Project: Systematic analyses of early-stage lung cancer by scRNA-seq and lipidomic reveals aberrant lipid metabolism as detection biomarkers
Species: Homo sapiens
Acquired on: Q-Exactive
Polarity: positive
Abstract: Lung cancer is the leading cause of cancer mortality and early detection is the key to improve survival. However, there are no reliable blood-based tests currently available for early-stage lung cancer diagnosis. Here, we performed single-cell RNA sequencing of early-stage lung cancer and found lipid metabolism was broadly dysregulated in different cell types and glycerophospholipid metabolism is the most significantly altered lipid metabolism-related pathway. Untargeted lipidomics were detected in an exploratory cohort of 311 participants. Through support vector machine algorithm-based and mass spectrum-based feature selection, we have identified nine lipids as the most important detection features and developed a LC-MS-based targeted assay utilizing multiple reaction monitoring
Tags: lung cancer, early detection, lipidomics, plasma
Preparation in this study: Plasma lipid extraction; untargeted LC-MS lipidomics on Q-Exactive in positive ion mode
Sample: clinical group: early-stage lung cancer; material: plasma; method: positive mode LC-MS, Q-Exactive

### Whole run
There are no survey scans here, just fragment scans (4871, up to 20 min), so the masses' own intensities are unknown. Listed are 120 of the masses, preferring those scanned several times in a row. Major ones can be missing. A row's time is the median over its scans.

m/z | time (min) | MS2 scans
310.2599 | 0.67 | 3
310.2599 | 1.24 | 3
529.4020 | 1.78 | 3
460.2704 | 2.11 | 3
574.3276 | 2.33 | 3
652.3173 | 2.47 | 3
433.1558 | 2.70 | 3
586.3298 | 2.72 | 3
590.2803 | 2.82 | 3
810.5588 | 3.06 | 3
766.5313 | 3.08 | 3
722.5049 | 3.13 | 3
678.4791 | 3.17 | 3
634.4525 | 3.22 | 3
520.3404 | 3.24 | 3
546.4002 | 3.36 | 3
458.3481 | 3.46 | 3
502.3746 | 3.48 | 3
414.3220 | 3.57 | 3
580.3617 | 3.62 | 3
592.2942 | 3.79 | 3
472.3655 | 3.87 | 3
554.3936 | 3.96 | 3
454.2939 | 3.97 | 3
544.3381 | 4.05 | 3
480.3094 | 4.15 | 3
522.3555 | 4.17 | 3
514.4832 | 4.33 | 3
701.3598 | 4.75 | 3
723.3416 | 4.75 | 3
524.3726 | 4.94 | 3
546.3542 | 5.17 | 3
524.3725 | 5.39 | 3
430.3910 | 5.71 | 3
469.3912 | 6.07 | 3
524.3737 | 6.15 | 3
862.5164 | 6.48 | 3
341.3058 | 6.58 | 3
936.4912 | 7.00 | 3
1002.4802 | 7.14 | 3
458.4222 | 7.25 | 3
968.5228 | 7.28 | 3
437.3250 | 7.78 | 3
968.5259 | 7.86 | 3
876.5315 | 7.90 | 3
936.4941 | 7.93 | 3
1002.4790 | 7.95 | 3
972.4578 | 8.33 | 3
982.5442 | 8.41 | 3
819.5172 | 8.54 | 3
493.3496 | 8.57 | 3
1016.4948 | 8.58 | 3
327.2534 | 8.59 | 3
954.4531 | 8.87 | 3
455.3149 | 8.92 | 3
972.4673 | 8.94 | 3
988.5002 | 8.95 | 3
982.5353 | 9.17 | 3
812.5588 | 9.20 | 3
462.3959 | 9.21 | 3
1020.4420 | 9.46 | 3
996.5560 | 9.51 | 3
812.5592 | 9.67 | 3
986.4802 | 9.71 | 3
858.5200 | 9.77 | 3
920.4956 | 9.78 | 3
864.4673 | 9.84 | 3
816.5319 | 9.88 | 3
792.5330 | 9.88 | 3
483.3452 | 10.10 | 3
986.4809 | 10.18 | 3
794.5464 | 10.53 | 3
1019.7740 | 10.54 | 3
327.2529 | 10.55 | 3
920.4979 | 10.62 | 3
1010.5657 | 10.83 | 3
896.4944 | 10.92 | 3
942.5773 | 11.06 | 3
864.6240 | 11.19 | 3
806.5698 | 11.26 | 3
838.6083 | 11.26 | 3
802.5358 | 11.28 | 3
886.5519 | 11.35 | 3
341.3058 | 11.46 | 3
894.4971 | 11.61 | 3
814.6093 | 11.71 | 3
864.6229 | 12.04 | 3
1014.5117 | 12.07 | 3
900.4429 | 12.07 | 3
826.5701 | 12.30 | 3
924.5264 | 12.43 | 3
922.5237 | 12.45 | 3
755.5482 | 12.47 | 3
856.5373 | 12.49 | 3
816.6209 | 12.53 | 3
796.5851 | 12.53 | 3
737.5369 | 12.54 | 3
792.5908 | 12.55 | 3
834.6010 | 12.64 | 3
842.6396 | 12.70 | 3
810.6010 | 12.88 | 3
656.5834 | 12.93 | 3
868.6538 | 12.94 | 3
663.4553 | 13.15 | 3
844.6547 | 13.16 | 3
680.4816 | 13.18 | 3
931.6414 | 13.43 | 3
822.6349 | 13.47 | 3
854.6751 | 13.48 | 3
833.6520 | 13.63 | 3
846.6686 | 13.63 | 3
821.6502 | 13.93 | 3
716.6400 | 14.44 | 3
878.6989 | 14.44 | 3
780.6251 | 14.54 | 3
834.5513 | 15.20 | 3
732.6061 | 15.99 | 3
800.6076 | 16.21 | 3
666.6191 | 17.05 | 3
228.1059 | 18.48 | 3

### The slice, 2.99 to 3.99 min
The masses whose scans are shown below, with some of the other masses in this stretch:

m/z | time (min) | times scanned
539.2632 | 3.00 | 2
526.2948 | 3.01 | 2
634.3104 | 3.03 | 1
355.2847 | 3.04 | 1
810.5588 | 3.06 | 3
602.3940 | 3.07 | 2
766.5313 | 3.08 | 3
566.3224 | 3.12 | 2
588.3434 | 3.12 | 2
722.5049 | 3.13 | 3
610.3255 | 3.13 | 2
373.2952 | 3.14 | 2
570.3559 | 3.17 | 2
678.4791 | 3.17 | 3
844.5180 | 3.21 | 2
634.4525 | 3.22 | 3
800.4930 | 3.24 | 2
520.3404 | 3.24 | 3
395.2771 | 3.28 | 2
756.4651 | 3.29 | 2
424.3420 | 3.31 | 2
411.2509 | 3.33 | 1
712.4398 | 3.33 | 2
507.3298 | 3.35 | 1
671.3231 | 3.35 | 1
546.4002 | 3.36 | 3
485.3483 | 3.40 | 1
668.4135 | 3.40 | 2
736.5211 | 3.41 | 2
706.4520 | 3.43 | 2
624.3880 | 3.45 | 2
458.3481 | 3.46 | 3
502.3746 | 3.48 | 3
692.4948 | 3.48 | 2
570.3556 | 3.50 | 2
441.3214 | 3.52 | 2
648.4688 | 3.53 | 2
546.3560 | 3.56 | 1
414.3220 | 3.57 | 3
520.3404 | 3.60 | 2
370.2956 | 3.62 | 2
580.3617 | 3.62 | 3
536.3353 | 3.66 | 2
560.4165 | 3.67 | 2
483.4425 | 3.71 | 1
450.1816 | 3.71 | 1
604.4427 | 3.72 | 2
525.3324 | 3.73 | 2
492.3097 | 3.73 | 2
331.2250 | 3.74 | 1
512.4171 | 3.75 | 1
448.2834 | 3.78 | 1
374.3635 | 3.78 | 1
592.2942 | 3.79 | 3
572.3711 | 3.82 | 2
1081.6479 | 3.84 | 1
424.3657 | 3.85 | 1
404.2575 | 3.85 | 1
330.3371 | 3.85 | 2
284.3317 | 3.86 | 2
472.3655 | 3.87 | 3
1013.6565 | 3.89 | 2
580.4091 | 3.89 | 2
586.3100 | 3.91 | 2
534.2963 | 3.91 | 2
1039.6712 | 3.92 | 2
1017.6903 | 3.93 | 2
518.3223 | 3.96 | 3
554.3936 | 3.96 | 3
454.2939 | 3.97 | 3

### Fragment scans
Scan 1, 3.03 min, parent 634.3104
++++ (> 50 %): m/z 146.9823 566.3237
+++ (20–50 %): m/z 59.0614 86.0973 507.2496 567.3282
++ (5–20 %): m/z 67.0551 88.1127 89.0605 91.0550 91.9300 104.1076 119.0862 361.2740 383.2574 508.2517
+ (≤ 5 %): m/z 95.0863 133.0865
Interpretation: Fragments with one fitting formula: 119.0862 C9H11+, 104.1076 C5H14NO+, 91.0550 C7H7+, 89.0605 C4H9O2+, 88.1127 C5H14N+, 86.0973 C5H12N+, 67.0551 C5H7+, 59.0614 C2H7N2+. Possible markers: 89.0605 (polyethylene glycol unit).

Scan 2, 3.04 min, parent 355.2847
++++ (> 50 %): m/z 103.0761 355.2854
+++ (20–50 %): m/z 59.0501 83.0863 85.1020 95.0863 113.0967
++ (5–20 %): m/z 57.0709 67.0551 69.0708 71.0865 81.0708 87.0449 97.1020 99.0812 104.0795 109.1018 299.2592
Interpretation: Precursor ion composition C21H39O4+; no structure assigned.
Peaks:
- 57.0709: C4H9+
- 59.0501: C3H7O+
- 67.0551: C5H7+
- 69.0708: C5H9+
- 71.0865: C5H11+
- 81.0708: C6H9+
- 83.0863: C6H11+
- 85.1020: C6H13+
- 87.0449: C4H7O2+
- 95.0863: C7H11+
- 97.1020: C7H13+
- 99.0812: C6H11O+
- 103.0761: C5H11O2+
- 109.1018: C8H13+
- 113.0967: C7H13O+
- 299.2592: C18H35O3+
- 355.2854: C21H39O4+ (precursor)

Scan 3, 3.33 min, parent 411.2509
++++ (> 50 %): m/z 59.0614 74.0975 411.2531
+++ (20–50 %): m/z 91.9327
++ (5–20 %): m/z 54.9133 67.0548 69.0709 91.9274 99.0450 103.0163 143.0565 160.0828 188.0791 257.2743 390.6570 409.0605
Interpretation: Ion formula C21H40KO5+; adduct and structure open. Another ion of the same compound would help confirm this. Much of the strong signal is not assigned to this ion.

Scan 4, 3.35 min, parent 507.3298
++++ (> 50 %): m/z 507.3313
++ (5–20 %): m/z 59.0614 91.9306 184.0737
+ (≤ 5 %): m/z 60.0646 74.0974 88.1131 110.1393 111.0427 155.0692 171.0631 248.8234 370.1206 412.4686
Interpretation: Fragments with one fitting formula: 88.1131 C5H14N+, 74.0974 C4H12N+, 59.0614 C2H7N2+.

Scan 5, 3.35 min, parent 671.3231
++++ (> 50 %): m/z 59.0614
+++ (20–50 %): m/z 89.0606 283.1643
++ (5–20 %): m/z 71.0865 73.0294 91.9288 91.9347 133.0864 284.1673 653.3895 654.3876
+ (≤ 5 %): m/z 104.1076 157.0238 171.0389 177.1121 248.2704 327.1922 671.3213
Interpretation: Fragments with one fitting formula: 89.0606 C4H9O2+, 73.0294 C3H5O2+, 71.0865 C5H11+, 59.0614 C2H7N2+. Possible markers: 89.0606 (polyethylene glycol unit).

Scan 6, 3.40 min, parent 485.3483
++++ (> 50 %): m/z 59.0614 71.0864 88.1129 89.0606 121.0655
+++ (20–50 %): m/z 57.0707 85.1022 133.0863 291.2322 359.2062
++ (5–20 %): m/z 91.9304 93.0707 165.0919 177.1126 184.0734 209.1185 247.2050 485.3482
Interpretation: [M+H]+ of C27H48O7; a weak lead is CCCCCCC(C)(C)c1ccc(OCCOCCOCCOCCOCCOCCO)cc1 or something close to it. Likely class: Benzene and substituted derivatives.
Peaks:
- 57.0707: C4H9+
- 71.0864: C5H11+
- 85.1022: C6H13+
- 93.0707: C7H9+
- 121.0655: C8H9O+
- 165.0919: C10H13O2+
- 209.1185: C12H17O3+
- 291.2322: C19H31O2+
- 485.3482: C27H49O7+ (precursor)
Candidates for C27H48O7 [M+H]+, with the chance of each:
- CCCCCCC(C)(C)c1ccc(OCCOCCOCCOCCOCCOCCO)cc1 14%
- CCCCCCCCCc1ccc(OCCOCCOCCOCCOCCOCCO)cc1 12%
- something else 74%

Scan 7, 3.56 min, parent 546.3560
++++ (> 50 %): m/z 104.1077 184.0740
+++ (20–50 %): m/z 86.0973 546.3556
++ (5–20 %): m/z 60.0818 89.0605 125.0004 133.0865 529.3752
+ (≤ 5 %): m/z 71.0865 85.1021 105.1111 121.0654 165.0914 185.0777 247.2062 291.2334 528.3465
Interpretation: Fragments are those of a lysophosphatidylcholine. Mass fits LPC 20:3, C28H52NO7P, as [M+H]+. The chain is known only by its carbons and double bonds.
Peaks:
- 60.0818: C3H10N+
- 86.0973: C5H12N+
- 104.1077: C5H14NO+
- 121.0654: C8H9O+
- 125.0004: C2H6O4P+
- 184.0740: C5H15NO4P+
- 528.3465: C28H51NO6P+
- 546.3556: C28H53NO7P+ (precursor)

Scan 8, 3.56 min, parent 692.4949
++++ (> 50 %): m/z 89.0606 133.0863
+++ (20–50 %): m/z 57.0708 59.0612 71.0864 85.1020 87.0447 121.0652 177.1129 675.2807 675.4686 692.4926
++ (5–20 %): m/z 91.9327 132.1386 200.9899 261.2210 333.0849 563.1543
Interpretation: Ion C36H70NO11+, likely [M+NH4]+ of C36H66O11; structure open. Likely class: Phenol ethers.
Peaks:
- 57.0708: C4H9+
- 71.0864: C5H11+
- 85.1020: C6H13+
- 87.0447: C4H7O2+
- 89.0606: C4H9O2+
- 121.0652: C8H9O+
- 133.0863: C6H13O3+
- 177.1129: C8H17O4+
- 333.0849: C13H17O10+
- 675.4686: C36H67O11+
- 692.4926: C36H70NO11+ (precursor)
Candidates for C36H66O11 [M+NH4]+, with the chance of each:
- CCCCCCCCCCc1ccc(OCCOCCOCCOCCOCCOCCOCCOCCOCCOCCO)cc1 (in silico) 11%
- CCCCCCCCCCc1ccccc1OCCOCCOCCOCCOCCOCCOCCOCCOCCOCCO 7%
- something else 82%

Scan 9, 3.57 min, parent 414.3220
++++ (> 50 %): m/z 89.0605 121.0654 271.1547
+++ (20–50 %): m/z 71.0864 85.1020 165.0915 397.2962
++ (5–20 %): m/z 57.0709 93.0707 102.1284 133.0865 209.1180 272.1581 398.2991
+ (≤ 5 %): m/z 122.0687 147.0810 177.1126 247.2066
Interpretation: Ion formula C23H44NO5+; adduct and structure open.
Peaks:
- 57.0709: C4H9+
- 71.0864: C5H11+
- 85.1020: C6H13+
- 93.0707: C7H9+
- 121.0654: C8H9O+
- 147.0810: C10H11O+
- 165.0915: C10H13O2+
- 209.1180: C12H17O3+
- 271.1547: C14H23O5+
- 397.2962: C23H41O5+

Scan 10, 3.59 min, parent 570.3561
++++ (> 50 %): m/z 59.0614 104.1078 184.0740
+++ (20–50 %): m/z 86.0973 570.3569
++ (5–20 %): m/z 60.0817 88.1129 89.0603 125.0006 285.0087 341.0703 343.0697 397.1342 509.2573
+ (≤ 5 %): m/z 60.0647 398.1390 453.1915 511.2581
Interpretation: LPC 22:5, C30H52NO7P, [M+H]+; lysophosphatidylcholine by its class-specific fragments. Double-bond position and branching are not determined.
Peaks:
- 60.0817: C3H10N+
- 86.0973: C5H12N+
- 88.1129: C5H14N+
- 104.1078: C5H14NO+
- 125.0006: C2H6O4P+
- 184.0740: C5H15NO4P+
- 570.3569: C30H53NO7P+ (precursor)

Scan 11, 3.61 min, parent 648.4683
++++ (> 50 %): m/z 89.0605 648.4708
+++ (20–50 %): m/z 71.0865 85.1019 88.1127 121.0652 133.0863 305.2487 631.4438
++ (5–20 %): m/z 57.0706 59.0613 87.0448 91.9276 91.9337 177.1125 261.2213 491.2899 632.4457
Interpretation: Ion formula C34H66NO10+; adduct and structure open.
Peaks:
- 57.0706: C4H9+
- 71.0865: C5H11+
- 85.1019: C6H13+
- 87.0448: C4H7O2+
- 121.0652: C8H9O+
- 261.2213: C18H29O+
- 305.2487: C20H33O2+
- 491.2899: C24H43O10+
- 631.4438: C34H63O10+
- 648.4708: C34H66NO10+ (precursor)

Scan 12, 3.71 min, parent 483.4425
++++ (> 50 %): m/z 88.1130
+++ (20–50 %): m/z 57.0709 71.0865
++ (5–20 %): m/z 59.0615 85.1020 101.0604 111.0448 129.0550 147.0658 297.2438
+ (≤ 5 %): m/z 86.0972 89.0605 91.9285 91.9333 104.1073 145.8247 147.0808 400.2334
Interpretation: Ion formula C30H59O4+; adduct and structure open. This scan alone may not settle the call. Much of the strong signal is not assigned to this ion.

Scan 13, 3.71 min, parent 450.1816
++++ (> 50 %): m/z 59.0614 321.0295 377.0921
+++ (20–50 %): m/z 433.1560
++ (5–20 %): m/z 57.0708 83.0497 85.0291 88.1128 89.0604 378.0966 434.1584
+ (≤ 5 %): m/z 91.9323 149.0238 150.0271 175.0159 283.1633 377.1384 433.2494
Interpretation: Tentative formulas, best first: C28H24N3O3+, score 0.78; C20H28N5O5S+, score 0.20. Top candidate: [M+H]+ of C28H23N3O3. Assuming C28H24N3O3+: assigned ions: 433.1560 C28H21N2O3+, 377.0921 C24H13N2O3+, 85.0291 C4H5O2+, 83.0497 C5H7O+, 59.0614 C2H7N2+, 57.0708 C4H9+. Neutral losses: NH3 to 433.1560.

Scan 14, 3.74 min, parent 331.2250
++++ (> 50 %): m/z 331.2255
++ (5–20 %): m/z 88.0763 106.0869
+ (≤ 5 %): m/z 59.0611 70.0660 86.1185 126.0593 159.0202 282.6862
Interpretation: Fragments with one fitting formula: 106.0869 C4H12NO2+, 88.0763 C4H10NO+, 70.0660 C4H8N+, 59.0611 C2H7N2+. Possible markers: 70.0660 (proline immonium).

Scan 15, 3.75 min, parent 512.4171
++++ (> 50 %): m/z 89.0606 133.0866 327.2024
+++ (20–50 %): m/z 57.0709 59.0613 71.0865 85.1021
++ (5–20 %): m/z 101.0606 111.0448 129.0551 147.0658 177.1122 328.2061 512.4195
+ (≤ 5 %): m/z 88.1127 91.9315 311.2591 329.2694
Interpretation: Ion C26H58NO8+, likely [M+NH4]+ of C26H54O8; structure open. Likely class: Organooxygen compounds.
Peaks:
- 57.0709: C4H9+
- 71.0865: C5H11+
- 85.1021: C6H13+
- 89.0606: C4H9O2+
- 101.0606: C5H9O2+
- 111.0448: C6H7O2+
- 129.0551: C6H9O3+
- 133.0866: C6H13O3+
- 147.0658: C6H11O4+
- 177.1122: C8H17O4+
- 327.2024: C14H31O8+
- 512.4195: C26H58NO8+ (precursor)
Candidates for C26H54O8 [M+NH4]+, with the chance of each:
- Dodecylheptaglycol, CCCCCCCCCCCCOCCOCCOCCOCCOCCOCCOCCO 44%
- CCCCCCCCCCC(C)OCCOCCOCCOCCOCCOCCOCCO (in silico) 3%
- something else 53%

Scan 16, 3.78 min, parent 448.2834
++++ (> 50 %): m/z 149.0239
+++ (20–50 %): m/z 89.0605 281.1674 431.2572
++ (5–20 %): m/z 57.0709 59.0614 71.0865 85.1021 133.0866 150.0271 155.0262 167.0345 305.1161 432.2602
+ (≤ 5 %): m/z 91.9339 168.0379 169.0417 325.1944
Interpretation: Neutral losses: NH3 to 431.2572. Fragments with one fitting formula: 89.0605 C4H9O2+, 85.1021 C6H13+, 71.0865 C5H11+, 59.0614 C2H7N2+, 57.0709 C4H9+. Possible markers: 89.0605 (polyethylene glycol unit).

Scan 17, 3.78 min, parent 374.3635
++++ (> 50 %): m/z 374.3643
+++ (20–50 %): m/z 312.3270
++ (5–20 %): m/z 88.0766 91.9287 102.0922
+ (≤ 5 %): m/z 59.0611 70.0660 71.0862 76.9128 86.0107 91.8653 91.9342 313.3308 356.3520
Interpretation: [M+H]+ of C22H47NO3; a weak lead is 2-[hexadecyl-[2-(2-hydroxyethoxy)ethyl]amino]ethanol, CCCCCCCCCCCCCCCCN(CCO)CCOCCO or something close to it.
Peaks:
- 70.0660: C4H8N+
- 71.0862: C5H11+
- 88.0766: C4H10NO+
- 102.0922: C5H12NO+
- 312.3270: C20H42NO+
- 374.3643: C22H48NO3+ (precursor)

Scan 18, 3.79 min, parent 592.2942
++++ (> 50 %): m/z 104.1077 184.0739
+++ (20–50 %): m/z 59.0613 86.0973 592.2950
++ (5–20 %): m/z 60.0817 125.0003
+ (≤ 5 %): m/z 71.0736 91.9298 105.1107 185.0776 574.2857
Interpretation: Fragments with one fitting formula: 104.1077 C5H14NO+, 86.0973 C5H12N+, 60.0817 C3H10N+, 59.0613 C2H7N2+. Possible markers: 104.1077 (choline).

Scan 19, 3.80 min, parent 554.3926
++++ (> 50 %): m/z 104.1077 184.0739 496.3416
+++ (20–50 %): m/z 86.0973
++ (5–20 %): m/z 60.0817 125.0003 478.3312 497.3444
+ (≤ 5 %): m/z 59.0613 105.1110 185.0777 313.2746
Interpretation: Ion C26H57N3O7P+, likely [M+NH4]+ of C26H53N2O7P; structure open.
Peaks:
- 60.0817: C3H10N+
- 86.0973: C5H12N+
- 104.1077: C5H14NO+
- 125.0003: C2H6O4P+
- 478.3312: C24H49NO6P+
- 496.3416: C24H51NO7P+

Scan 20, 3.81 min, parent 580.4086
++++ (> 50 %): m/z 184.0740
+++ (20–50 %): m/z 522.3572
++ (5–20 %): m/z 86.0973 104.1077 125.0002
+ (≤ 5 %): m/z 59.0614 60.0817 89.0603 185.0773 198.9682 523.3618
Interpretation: Ion formula probably C28H59N3O7P+.
Peaks:
- 86.0973: C5H12N+
- 104.1077: C5H14NO+
- 125.0002: C2H6O4P+
- 522.3572: C26H53NO7P+

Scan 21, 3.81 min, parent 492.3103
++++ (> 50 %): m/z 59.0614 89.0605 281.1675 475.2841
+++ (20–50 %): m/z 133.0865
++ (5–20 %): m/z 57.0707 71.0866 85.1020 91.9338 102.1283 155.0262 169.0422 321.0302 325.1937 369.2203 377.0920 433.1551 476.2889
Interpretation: Ion formula probably C25H47ClNO6+. Much of the strong signal is not assigned to this ion.

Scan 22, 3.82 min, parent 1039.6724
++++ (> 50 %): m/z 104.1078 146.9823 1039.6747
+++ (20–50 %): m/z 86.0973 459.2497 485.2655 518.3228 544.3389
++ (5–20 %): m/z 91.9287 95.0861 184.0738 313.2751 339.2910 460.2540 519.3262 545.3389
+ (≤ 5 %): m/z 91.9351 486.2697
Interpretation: Probably LPC 18:2, C26H50NO7P, as [2M+H]+. Another ion of the same compound would help confirm this.
Peaks:
- 86.0973: C5H12N+
- 95.0861: C7H11+
- 104.1078: C5H14NO+
- 184.0738: C5H15NO4P+
- 313.2751: C19H37O3+
- 339.2910: C21H39O3+
- 1039.6747: C52H101N2O14P2+ (precursor)

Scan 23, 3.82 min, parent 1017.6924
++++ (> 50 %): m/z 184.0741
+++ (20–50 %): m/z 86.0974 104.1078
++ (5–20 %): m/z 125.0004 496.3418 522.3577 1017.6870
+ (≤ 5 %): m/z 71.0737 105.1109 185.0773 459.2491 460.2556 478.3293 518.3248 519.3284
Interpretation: Fragments with one fitting formula: 104.1078 C5H14NO+, 86.0974 C5H12N+. Possible markers: 104.1078 (choline).

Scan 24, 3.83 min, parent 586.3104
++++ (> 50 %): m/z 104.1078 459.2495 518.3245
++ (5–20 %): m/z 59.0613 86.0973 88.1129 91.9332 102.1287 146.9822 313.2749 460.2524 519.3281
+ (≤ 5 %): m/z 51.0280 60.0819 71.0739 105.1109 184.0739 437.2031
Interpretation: Fragments with one fitting formula: 104.1078 C5H14NO+, 102.1287 C6H16N+, 88.1129 C5H14N+, 86.0973 C5H12N+, 59.0613 C2H7N2+. Possible markers: 104.1078 (choline).

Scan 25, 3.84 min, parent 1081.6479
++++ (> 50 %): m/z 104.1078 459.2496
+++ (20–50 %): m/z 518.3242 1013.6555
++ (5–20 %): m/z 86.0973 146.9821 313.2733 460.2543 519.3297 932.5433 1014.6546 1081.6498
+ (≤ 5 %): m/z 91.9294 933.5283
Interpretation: Fragments with one fitting formula: 104.1078 C5H14NO+, 86.0973 C5H12N+. Possible markers: 104.1078 (choline), 86.0973 (leucine or isoleucine immonium).

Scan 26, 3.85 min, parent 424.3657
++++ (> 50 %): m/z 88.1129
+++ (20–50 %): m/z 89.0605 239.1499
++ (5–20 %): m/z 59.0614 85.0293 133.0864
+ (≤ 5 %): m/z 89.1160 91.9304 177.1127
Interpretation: Ion formula probably C22H50NO6+. Likely class: Organooxygen compounds.
Peaks:
- 85.0293: C4H5O2+
- 239.1499: C10H23O6+

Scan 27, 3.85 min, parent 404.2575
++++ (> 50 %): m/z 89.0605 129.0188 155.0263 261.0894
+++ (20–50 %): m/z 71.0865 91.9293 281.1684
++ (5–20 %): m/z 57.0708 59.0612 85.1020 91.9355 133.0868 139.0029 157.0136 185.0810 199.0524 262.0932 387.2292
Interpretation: Ion C21H39ClNO4+, likely [M+NH4]+ of C21H35ClO4; structure open. This scan alone may not settle the call.
Peaks:
- 57.0708: C4H9+
- 71.0865: C5H11+
- 85.1020: C6H13+
- 129.0188: C5H5O4+
- 155.0263: C8H8ClO+
- 185.0810: C9H13O4+
- 199.0524: C10H12ClO2+
- 261.0894: C12H18ClO4+
Candidates for C21H35ClO4 [M+NH4]+, with the chance of each:
- 2-[2-[2-(2-chloro-4-nonylphenoxy)ethoxy]ethoxy]ethanol, CCCCCCCCCc1ccc(OCCOCCOCCO)c(Cl)c1 7%
- CCCCCCC(C)(C)c1ccc(OCCOCCOCCO)c(Cl)c1 (in silico) 7%
- something else 86%

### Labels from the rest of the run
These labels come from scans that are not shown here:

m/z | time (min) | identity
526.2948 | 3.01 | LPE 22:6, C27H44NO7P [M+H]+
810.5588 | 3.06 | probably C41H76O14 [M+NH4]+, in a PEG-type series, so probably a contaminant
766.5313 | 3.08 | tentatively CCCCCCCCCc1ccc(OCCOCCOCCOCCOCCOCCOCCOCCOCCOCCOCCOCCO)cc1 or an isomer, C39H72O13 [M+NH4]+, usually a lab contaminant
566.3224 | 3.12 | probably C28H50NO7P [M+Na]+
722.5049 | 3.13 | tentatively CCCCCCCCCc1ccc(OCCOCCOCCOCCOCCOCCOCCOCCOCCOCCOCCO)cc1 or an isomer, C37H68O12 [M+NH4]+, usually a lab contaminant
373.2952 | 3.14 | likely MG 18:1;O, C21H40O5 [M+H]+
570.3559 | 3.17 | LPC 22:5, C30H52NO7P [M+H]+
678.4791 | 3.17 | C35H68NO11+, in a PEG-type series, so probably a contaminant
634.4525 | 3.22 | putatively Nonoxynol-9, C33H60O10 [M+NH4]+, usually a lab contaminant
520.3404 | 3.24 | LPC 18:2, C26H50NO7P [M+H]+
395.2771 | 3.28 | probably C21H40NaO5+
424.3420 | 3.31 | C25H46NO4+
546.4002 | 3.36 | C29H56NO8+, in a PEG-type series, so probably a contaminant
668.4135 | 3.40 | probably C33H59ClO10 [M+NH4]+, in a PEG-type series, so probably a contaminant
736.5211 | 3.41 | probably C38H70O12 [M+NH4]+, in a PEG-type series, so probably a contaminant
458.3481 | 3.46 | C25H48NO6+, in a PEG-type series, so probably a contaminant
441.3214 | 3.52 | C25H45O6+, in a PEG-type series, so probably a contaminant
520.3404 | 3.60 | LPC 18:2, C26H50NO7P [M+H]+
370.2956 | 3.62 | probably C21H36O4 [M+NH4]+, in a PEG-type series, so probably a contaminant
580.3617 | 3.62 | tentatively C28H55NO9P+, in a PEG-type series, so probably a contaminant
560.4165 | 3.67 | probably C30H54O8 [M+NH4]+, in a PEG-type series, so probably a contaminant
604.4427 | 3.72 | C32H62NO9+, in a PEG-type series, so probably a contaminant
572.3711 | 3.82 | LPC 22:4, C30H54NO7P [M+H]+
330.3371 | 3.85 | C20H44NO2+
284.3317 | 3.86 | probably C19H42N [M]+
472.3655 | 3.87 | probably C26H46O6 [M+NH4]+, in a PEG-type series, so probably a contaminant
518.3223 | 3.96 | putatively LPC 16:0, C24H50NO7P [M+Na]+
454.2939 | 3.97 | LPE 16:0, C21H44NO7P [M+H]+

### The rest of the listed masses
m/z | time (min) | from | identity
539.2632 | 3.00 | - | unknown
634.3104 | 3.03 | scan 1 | unknown
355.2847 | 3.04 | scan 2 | C21H39O4+
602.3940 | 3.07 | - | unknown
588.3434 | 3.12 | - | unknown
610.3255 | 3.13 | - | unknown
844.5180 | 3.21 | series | probably a PEG-type polymer or detergent, in a series with steps of C2H4O
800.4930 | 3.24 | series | probably a PEG-type polymer or detergent, in a series with steps of C2H4O
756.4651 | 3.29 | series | probably a PEG-type polymer or detergent, in a series with steps of C2H4O
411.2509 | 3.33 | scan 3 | probably C21H40KO5+ (the spectrum may be mixed)
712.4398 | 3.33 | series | probably a PEG-type polymer or detergent, in a series with steps of C2H4O
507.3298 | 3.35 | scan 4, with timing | probably [M+Na]+ of the molecule that gives 485.3483 (tentatively CCCCCCC(C)(C)c1ccc(OCCOCCOCCOCCOCCOCCO)cc1 or an isomer), usually a lab contaminant
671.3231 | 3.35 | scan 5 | unknown
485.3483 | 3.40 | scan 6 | tentatively CCCCCCC(C)(C)c1ccc(OCCOCCOCCOCCOCCOCCO)cc1 or an isomer, C27H48O7 [M+H]+, usually a lab contaminant
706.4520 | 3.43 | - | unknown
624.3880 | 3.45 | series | probably a PEG-type polymer or detergent, in a series with steps of C2H4O
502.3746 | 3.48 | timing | probably [M+NH4]+ of the molecule that gives 485.3483 (tentatively CCCCCCC(C)(C)c1ccc(OCCOCCOCCOCCOCCOCCO)cc1 or an isomer), usually a lab contaminant
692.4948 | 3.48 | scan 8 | probably C36H66O11 [M+NH4]+, in a PEG-type series, so probably a contaminant
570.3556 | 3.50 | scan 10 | LPC 22:5, C30H52NO7P [M+H]+
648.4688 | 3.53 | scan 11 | C34H66NO10+, in a PEG-type series, so probably a contaminant
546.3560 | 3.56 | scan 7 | LPC 20:3, C28H52NO7P [M+H]+
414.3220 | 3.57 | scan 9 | C23H44NO5+, in a PEG-type series, so probably a contaminant
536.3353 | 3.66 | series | probably a PEG-type polymer or detergent, in a series with steps of C2H4O
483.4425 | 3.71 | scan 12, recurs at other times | probably C30H59O4+ (the spectrum may be mixed) (perhaps background, or a peak's tail)
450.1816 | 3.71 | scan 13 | unknown
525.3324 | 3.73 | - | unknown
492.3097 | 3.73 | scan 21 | tentatively C25H47ClNO6+ (the spectrum may be mixed), in a PEG-type series, so probably a contaminant
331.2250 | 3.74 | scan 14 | unknown
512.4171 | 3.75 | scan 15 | probably C26H54O8 [M+NH4]+
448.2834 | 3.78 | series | probably a PEG-type polymer or detergent, in a series with steps of C2H4O
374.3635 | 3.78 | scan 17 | tentatively 2-[hexadecyl-[2-(2-hydroxyethoxy)ethyl]amino]ethanol or an isomer, C22H47NO3 [M+H]+, usually a lab contaminant
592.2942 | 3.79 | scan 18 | unknown
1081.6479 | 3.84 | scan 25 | unknown
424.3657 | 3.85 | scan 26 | tentatively C22H50NO6+
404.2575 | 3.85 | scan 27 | probably C21H35ClO4 [M+NH4]+, in a PEG-type series, so probably a contaminant
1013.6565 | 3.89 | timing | probably [2M+Na]+ of the molecule that gives 518.3223 (putatively LPC 16:0)
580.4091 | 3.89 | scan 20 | tentatively C28H59N3O7P+
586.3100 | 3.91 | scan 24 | unknown
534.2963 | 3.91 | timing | probably [M+K]+ of the molecule that gives 518.3223 (putatively LPC 16:0)
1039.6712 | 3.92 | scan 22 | likely LPC 18:2, C26H50NO7P [2M+H]+
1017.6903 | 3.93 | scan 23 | unknown
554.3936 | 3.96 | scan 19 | probably C26H53N2O7P [M+NH4]+

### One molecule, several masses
- At 3.40 min, 3 masses probably come from one molecule, tentatively CCCCCCC(C)(C)c1ccc(OCCOCCOCCOCCOCCOCCO)cc1 or an isomer (C27H48O7), usually a lab contaminant: 485.3483 [M+H]+, 507.3298 [M+Na]+ and 502.3746 [M+NH4]+.
- At 3.96 min, 3 masses probably come from one molecule, putatively LPC 16:0 (C24H50NO7P): 518.3223 [M+Na]+, 534.2963 [M+K]+ and 1013.6565 [2M+Na]+.